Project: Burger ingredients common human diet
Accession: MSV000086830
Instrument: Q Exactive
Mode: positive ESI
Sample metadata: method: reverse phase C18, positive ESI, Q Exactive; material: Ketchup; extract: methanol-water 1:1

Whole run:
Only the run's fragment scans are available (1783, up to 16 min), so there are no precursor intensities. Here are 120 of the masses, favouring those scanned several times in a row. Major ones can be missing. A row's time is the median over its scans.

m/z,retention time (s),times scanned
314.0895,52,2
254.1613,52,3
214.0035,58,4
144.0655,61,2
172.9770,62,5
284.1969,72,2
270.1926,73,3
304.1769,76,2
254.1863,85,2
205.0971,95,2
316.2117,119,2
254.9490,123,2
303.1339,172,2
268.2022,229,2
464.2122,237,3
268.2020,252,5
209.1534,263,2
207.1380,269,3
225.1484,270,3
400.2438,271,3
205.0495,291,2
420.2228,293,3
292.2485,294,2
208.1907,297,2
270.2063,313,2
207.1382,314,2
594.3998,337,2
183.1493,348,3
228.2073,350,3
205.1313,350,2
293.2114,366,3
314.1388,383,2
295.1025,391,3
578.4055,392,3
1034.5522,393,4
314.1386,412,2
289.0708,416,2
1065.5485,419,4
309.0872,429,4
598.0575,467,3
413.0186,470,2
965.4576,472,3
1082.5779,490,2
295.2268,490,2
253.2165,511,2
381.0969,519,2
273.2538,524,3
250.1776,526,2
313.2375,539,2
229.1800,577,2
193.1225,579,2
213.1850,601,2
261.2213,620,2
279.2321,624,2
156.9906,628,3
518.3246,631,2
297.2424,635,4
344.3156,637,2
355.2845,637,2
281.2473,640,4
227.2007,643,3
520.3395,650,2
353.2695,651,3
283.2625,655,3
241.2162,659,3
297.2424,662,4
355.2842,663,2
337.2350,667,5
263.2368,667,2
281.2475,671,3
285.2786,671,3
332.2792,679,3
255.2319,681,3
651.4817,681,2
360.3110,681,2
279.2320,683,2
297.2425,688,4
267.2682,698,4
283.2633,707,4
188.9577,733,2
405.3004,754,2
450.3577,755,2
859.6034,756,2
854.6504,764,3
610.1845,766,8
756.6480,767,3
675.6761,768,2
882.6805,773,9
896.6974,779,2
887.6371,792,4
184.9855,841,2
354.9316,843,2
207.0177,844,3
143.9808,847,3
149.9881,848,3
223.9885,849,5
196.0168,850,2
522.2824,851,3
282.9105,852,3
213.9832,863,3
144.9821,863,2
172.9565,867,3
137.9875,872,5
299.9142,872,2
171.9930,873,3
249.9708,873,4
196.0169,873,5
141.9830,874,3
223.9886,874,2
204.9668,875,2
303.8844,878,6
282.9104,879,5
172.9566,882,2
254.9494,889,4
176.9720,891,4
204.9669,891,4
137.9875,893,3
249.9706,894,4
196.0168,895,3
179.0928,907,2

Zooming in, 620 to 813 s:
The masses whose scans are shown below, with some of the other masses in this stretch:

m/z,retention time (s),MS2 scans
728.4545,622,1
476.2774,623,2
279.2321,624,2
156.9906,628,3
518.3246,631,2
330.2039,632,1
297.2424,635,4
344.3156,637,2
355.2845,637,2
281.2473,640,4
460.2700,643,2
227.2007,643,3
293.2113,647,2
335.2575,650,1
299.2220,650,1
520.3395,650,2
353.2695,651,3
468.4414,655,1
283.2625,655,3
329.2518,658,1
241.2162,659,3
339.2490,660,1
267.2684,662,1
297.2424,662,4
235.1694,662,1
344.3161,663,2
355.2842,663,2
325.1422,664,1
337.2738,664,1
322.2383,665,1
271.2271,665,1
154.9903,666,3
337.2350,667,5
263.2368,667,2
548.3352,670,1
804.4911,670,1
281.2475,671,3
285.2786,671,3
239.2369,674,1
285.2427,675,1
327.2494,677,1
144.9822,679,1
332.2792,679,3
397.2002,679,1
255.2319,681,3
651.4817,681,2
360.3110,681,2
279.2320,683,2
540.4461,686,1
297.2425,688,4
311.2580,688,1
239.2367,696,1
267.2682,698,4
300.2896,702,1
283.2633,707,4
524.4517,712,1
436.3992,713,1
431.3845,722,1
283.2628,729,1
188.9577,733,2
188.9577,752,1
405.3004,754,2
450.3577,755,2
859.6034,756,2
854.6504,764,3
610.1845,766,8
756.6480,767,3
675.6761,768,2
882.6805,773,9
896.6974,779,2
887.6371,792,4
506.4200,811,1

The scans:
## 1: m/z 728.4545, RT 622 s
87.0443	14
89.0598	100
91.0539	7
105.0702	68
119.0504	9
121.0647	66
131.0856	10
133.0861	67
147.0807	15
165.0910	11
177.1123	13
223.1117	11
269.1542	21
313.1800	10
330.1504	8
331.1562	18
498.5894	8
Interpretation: Low-mass fragments fit 133.0861 C6H13O3+, 121.0647 C8H9O+, 105.0702 C8H9+, 89.0598 C4H9O2+, 87.0443 C4H7O2+. Formula: undetermined. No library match.

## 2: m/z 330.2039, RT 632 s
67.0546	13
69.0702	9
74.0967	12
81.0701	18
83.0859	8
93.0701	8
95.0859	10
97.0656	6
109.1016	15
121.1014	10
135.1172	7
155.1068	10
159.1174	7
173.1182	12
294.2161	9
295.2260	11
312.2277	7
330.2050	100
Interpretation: Ion formula probably C18H29NNaO3+. Confidence 0.54.

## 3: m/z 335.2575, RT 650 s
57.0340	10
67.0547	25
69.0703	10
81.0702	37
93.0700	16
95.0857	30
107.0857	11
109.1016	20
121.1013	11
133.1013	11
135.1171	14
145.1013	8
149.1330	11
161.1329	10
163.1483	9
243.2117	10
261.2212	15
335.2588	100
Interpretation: Ion formula C21H35O3+; adduct and structure open. Confidence 1.00.

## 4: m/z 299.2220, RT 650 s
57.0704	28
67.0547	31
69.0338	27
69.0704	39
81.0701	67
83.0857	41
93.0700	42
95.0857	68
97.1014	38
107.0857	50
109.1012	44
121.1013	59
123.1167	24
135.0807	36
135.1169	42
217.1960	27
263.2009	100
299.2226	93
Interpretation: Ion formula C17H31O4+; adduct and structure open. Confidence 1.00.

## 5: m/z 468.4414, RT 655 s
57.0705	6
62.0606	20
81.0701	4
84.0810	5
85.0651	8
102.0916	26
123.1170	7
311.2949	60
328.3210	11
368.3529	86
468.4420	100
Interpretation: [M+H]+ of C29H57NO3; probably CCCCCCCCCCCCCCCCCC(=O)OCCN1C(C)(C)CC(O)CC1(C)C or a near isomer. Confidence 0.72. Class: Fatty Acyls.

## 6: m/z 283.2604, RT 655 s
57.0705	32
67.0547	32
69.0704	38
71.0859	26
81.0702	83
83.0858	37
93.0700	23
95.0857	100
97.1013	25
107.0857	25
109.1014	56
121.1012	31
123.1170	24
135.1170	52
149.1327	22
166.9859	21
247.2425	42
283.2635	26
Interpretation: Ion formula probably C18H35O2+. Confidence 0.80.

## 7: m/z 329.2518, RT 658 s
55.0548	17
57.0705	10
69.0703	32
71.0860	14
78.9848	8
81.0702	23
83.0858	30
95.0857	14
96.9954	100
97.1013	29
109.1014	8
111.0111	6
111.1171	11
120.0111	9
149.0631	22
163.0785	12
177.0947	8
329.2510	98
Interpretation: Likely formula C18H30O4 ([M+NH4]+, ion C18H34NO4+). The selected precursor is its M+1 isotope peak. Confidence 0.86.

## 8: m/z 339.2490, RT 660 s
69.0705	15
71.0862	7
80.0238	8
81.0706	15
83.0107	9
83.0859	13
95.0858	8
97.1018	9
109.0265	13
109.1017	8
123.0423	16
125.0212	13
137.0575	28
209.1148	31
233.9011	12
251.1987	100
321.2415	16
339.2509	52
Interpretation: Ion formula probably C18H36NaO4+. Confidence 0.70.

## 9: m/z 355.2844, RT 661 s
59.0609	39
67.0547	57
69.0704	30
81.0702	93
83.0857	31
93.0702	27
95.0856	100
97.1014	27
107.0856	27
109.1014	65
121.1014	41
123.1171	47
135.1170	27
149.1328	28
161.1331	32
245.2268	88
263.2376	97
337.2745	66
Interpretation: Neutral losses: H2O to 337.2745. Likely formula C21H38O4 ([M+H]+, ion C21H39O4+). Confidence 0.96.

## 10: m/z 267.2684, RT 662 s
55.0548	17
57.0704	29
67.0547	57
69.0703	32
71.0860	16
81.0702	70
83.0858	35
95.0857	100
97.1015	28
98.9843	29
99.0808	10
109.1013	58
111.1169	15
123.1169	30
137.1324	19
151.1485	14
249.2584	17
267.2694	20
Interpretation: Neutral losses: H2O to 249.2584. Tentatively the lipid FOH 18:2 (C18H34O, [M+H]+). Confidence 0.52.

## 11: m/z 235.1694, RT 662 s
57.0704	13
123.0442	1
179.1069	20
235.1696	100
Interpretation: Neutral losses: C4H8 to 179.1069. [M+H]+ of C15H22O2, probably 3,5-Ditert-butyl-4-hydroxybenzaldehyde, CC(C)(C)c1cc(C=O)cc(C(C)(C)C)c1O. Confidence 0.88.
Chance of each structure for C15H22O2 [M+H]+: 3,5-Ditert-butyl-4-hydroxybenzaldehyde, CC(C)(C)c1cc(C=O)cc(C(C)(C)C)c1O: 0.88; 3,5-Di-tert-butylsalicylaldehyde, CC(C)(C)c1cc(C=O)c(O)c(C(C)(C)C)c1: 0.06; other: 0.06

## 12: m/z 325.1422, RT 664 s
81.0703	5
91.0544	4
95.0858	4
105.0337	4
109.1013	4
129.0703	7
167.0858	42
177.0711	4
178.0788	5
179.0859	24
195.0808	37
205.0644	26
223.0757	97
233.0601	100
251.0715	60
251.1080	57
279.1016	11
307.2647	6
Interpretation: Neutral losses: C2H6O to 279.1016. Likely formula C20H20O4 ([M+H]+, ion C20H21O4+). Confidence 0.96.
Chance of each structure for C20H20O4 [M+H]+: diethyl (E)-2,3-diphenylbut-2-enedioate, CCOC(=O)C(=C(C(=O)OCC)c1ccccc1)c1ccccc1: 0.34; other: 0.66

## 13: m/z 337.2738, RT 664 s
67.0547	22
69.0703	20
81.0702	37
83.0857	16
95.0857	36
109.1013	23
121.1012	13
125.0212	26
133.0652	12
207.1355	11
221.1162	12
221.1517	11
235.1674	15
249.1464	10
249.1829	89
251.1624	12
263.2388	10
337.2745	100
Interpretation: Appears at about the same time as scan 9, and together they fit one molecule, C21H38O4, as [M+H]+ there and [M+H-H2O]+ here. So this ion is probably C21H37O3+.

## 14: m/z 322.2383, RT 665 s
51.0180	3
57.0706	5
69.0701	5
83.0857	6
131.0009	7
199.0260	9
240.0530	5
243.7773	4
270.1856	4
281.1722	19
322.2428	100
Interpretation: Low-mass fragments fit 83.0857 C6H11+, 69.0701 C5H9+, 57.0706 C4H9+. Formula: undetermined. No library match.

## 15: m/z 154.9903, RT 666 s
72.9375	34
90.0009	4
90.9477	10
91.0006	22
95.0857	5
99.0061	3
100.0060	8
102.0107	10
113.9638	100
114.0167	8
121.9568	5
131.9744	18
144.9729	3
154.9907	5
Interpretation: Reads as iron adduct ion (FeC4H7N2O+). Confidence 0.86.

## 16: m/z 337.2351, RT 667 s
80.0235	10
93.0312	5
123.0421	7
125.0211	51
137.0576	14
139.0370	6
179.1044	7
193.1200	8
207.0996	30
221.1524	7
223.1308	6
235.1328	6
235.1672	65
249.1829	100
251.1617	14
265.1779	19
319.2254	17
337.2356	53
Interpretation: Neutral losses: H2O to 319.2254. Ion formula probably C18H34NaO4+. This scan alone may not settle the call. Confidence 0.74.

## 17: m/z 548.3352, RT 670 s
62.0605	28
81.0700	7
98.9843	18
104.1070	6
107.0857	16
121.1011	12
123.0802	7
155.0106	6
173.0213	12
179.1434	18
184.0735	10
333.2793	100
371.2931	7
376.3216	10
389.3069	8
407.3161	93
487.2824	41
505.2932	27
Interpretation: Ion formula C27H51NO8P+; adduct and structure open. Confidence 1.00. Class: Glycerophospholipids.

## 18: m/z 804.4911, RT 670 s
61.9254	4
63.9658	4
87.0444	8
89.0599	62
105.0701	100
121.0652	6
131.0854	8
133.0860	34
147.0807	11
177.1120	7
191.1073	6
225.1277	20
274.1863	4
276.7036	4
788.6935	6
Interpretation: Likely formula C44H66O12 ([M+NH4]+, ion C44H70NO12+). Confidence 0.71.

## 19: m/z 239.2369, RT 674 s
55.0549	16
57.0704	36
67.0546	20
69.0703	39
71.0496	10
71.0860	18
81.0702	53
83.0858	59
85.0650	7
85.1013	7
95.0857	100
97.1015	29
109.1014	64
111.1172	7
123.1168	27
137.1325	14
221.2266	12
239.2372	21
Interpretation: Ion formula C16H31O+; adduct and structure open. Confidence 1.00.

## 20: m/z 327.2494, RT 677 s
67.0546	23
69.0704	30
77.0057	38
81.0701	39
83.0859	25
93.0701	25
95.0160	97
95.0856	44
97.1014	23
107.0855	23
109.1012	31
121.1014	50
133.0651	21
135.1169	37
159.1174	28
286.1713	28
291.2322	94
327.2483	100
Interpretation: Low-mass fragments fit 121.1014 C9H13+, 109.1012 C8H13+, 95.0856 C7H11+, 81.0701 C6H9+, 69.0704 C5H9+. Formula: undetermined. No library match.

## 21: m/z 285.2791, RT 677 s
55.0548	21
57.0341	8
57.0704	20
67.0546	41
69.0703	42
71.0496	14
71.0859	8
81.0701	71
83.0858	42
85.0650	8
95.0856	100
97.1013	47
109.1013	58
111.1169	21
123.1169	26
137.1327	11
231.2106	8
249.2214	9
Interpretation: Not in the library, but it fragments like FA 22:1 offset by -54.0470 = -C4H6. 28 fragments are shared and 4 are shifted. So [M+H]+ of C18H36O2.

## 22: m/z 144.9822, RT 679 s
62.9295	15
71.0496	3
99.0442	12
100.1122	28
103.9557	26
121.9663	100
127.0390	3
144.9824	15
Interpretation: Reads as inorganic or metal-containing ion. This scan alone may not settle the call. Confidence 0.78.

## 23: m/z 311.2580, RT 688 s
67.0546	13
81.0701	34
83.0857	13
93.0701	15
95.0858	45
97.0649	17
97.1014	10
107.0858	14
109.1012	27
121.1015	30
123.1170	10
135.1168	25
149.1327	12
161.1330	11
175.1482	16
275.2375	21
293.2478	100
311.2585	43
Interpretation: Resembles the [M+H-H2O]+ spectrum of 8-hydroxy-8-(3-octyloxiran-2-yl)octanoic acid (CCCCCCCCC1OC1C(O)CCCCCCC(=O)O, m/z 297.2424); the precursor differs by +CH2. (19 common, 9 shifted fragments) Ion formula C19H35O3+. Most simply one more CH2 (methylated form or homolog), position undetermined. The formula is firmer than the structure.

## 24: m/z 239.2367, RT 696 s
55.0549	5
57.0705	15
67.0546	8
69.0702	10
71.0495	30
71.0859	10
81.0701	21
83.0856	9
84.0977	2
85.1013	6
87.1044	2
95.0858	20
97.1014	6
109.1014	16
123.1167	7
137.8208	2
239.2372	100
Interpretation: Ion formula C16H31O+; adduct and structure open. Confidence 1.00.

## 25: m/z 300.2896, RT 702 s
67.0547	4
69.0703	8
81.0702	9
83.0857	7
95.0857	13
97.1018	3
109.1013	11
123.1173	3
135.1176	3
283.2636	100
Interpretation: Likely formula C18H34O2 ([M+NH4]+, ion C18H38NO2+). Confidence 0.97.

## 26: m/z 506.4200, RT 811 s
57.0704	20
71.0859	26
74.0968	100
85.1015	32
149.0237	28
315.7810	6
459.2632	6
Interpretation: Ion formula probably C31H56NO4+. Confidence 0.50.

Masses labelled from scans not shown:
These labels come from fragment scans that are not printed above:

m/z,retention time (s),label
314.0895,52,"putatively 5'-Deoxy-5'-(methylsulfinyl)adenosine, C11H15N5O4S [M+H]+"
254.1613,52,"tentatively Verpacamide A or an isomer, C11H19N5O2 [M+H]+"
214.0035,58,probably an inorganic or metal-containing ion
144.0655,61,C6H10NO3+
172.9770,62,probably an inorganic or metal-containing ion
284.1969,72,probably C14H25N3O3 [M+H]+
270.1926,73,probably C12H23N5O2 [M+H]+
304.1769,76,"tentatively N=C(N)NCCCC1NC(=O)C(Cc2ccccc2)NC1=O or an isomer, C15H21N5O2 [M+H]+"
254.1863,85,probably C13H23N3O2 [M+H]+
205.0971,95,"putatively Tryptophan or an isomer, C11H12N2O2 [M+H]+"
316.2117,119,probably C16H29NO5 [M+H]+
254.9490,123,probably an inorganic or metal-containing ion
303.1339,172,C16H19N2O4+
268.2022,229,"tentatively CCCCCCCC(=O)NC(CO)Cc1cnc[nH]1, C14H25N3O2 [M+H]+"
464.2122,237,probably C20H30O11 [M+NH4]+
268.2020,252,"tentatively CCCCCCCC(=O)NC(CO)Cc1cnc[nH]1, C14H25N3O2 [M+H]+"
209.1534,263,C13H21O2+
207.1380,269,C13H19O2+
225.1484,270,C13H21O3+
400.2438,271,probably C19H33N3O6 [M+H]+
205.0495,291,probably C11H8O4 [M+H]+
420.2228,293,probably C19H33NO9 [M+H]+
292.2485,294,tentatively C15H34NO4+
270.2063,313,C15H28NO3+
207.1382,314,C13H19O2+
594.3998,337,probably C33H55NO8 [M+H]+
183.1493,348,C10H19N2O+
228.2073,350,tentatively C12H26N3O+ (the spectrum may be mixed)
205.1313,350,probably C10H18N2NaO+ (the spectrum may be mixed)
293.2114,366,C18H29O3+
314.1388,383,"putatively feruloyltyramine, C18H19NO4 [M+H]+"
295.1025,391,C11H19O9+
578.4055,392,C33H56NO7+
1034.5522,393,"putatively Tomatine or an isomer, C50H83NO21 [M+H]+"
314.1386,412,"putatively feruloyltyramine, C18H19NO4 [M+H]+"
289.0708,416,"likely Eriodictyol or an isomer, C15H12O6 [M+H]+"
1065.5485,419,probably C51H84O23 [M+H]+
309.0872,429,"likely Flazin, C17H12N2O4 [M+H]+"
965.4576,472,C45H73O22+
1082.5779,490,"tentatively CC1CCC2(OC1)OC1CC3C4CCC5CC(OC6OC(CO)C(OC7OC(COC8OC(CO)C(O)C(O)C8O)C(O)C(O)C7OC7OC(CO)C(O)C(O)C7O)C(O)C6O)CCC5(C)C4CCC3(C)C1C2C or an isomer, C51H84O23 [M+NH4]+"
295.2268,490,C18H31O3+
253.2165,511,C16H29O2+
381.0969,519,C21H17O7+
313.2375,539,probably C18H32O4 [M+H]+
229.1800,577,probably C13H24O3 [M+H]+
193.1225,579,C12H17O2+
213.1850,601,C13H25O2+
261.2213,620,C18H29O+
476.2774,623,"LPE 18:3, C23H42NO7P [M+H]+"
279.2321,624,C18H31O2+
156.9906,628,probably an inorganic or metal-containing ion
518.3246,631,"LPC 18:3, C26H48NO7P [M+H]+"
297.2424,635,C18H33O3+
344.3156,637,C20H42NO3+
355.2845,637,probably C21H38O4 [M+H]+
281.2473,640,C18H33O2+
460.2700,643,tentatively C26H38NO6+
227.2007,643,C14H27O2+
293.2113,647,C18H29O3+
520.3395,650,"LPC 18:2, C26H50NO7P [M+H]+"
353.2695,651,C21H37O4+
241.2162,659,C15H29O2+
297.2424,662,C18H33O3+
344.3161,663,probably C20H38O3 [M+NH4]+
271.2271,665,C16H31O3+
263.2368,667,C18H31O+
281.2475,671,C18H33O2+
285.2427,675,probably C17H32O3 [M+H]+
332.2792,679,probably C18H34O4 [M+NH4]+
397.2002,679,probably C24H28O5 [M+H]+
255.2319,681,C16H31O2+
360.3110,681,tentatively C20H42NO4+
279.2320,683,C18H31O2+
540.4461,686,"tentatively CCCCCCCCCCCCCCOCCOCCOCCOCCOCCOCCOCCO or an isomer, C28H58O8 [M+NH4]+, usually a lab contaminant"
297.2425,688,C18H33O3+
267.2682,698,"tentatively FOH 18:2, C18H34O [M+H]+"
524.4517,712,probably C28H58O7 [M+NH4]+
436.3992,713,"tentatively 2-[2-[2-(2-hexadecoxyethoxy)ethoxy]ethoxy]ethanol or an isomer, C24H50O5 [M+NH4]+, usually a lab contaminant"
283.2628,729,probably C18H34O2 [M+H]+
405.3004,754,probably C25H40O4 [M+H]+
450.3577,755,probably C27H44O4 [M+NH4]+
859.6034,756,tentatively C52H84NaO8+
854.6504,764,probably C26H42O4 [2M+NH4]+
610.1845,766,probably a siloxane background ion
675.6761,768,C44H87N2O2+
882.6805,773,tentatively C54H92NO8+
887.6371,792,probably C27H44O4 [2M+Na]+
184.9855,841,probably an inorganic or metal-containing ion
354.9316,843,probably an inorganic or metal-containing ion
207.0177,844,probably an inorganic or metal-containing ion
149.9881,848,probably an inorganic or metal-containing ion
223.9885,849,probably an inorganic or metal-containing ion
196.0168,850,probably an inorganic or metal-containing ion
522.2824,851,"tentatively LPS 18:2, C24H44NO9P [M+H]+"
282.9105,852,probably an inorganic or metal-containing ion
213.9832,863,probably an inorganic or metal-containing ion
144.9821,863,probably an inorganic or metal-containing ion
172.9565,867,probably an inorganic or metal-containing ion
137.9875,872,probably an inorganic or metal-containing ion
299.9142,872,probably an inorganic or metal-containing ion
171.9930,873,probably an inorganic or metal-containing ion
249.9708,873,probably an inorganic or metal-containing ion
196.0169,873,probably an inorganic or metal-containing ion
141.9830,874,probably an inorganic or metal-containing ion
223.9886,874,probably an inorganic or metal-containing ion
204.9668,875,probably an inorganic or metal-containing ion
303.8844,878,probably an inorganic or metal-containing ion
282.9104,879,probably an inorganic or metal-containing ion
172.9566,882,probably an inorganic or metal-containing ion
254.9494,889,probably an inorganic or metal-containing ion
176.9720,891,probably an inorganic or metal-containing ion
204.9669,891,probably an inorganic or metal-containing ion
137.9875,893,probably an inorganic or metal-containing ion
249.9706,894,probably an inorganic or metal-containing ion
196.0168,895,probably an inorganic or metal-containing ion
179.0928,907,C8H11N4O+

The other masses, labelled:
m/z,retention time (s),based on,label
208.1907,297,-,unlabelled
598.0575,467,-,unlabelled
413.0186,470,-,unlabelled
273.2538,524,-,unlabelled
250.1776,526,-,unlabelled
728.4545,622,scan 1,unlabelled
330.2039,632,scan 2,tentatively C18H29NNaO3+
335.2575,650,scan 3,C21H35O3+
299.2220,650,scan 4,C17H31O4+
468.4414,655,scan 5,"likely CCCCCCCCCCCCCCCCCC(=O)OCCN1C(C)(C)CC(O)CC1(C)C or an isomer, C29H57NO3 [M+H]+, usually a lab contaminant"
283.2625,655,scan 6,tentatively C18H35O2+
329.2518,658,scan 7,perhaps an isotope peak of C18H34NO4+
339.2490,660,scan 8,tentatively C18H36NaO4+
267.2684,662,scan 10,"tentatively FOH 18:2, C18H34O [M+H]+"
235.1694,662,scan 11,"likely 3,5-Ditert-butyl-4-hydroxybenzaldehyde, C15H22O2 [M+H]+, usually a lab contaminant"
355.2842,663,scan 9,probably C21H38O4 [M+H]+
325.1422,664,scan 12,probably C20H20O4 [M+H]+
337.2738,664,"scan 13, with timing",probably [M+H-H2O]+ of the molecule that gives 355.2842 (C21H38O4)
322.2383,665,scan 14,unlabelled
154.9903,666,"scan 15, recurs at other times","probably an iron adduct ion (perhaps background, or a peak's tail)"
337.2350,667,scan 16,tentatively C18H34NaO4+
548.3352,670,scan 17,C27H51NO8P+
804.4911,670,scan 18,probably C44H66O12 [M+NH4]+
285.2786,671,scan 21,probably C18H36O2 [M+H]+
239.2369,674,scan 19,C16H31O+
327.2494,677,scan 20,unlabelled
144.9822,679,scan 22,probably an inorganic or metal-containing ion
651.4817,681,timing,probably [2M+Na]+ of the molecule that gives 332.2792 (C18H34O4)
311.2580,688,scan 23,C19H35O3+
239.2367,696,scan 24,C16H31O+
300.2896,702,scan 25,probably C18H34O2 [M+NH4]+
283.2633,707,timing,probably [M+H]+ of the molecule that gives 300.2896 (C18H34O2)
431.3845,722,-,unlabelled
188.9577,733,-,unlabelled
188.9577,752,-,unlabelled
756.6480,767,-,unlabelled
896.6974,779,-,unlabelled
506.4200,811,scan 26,tentatively C31H56NO4+
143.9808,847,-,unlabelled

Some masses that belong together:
- At 663 s, 2 masses probably come from one molecule, C21H38O4: 355.2842 [M+H]+ and 337.2738 [M+H-H2O]+.
- At 679 s, 2 masses probably come from one molecule, C18H34O4: 332.2792 [M+NH4]+ and 651.4817 [2M+Na]+.
- At 702 s, 2 masses probably come from one molecule, C18H34O2: 300.2896 [M+NH4]+ and 283.2633 [M+H]+.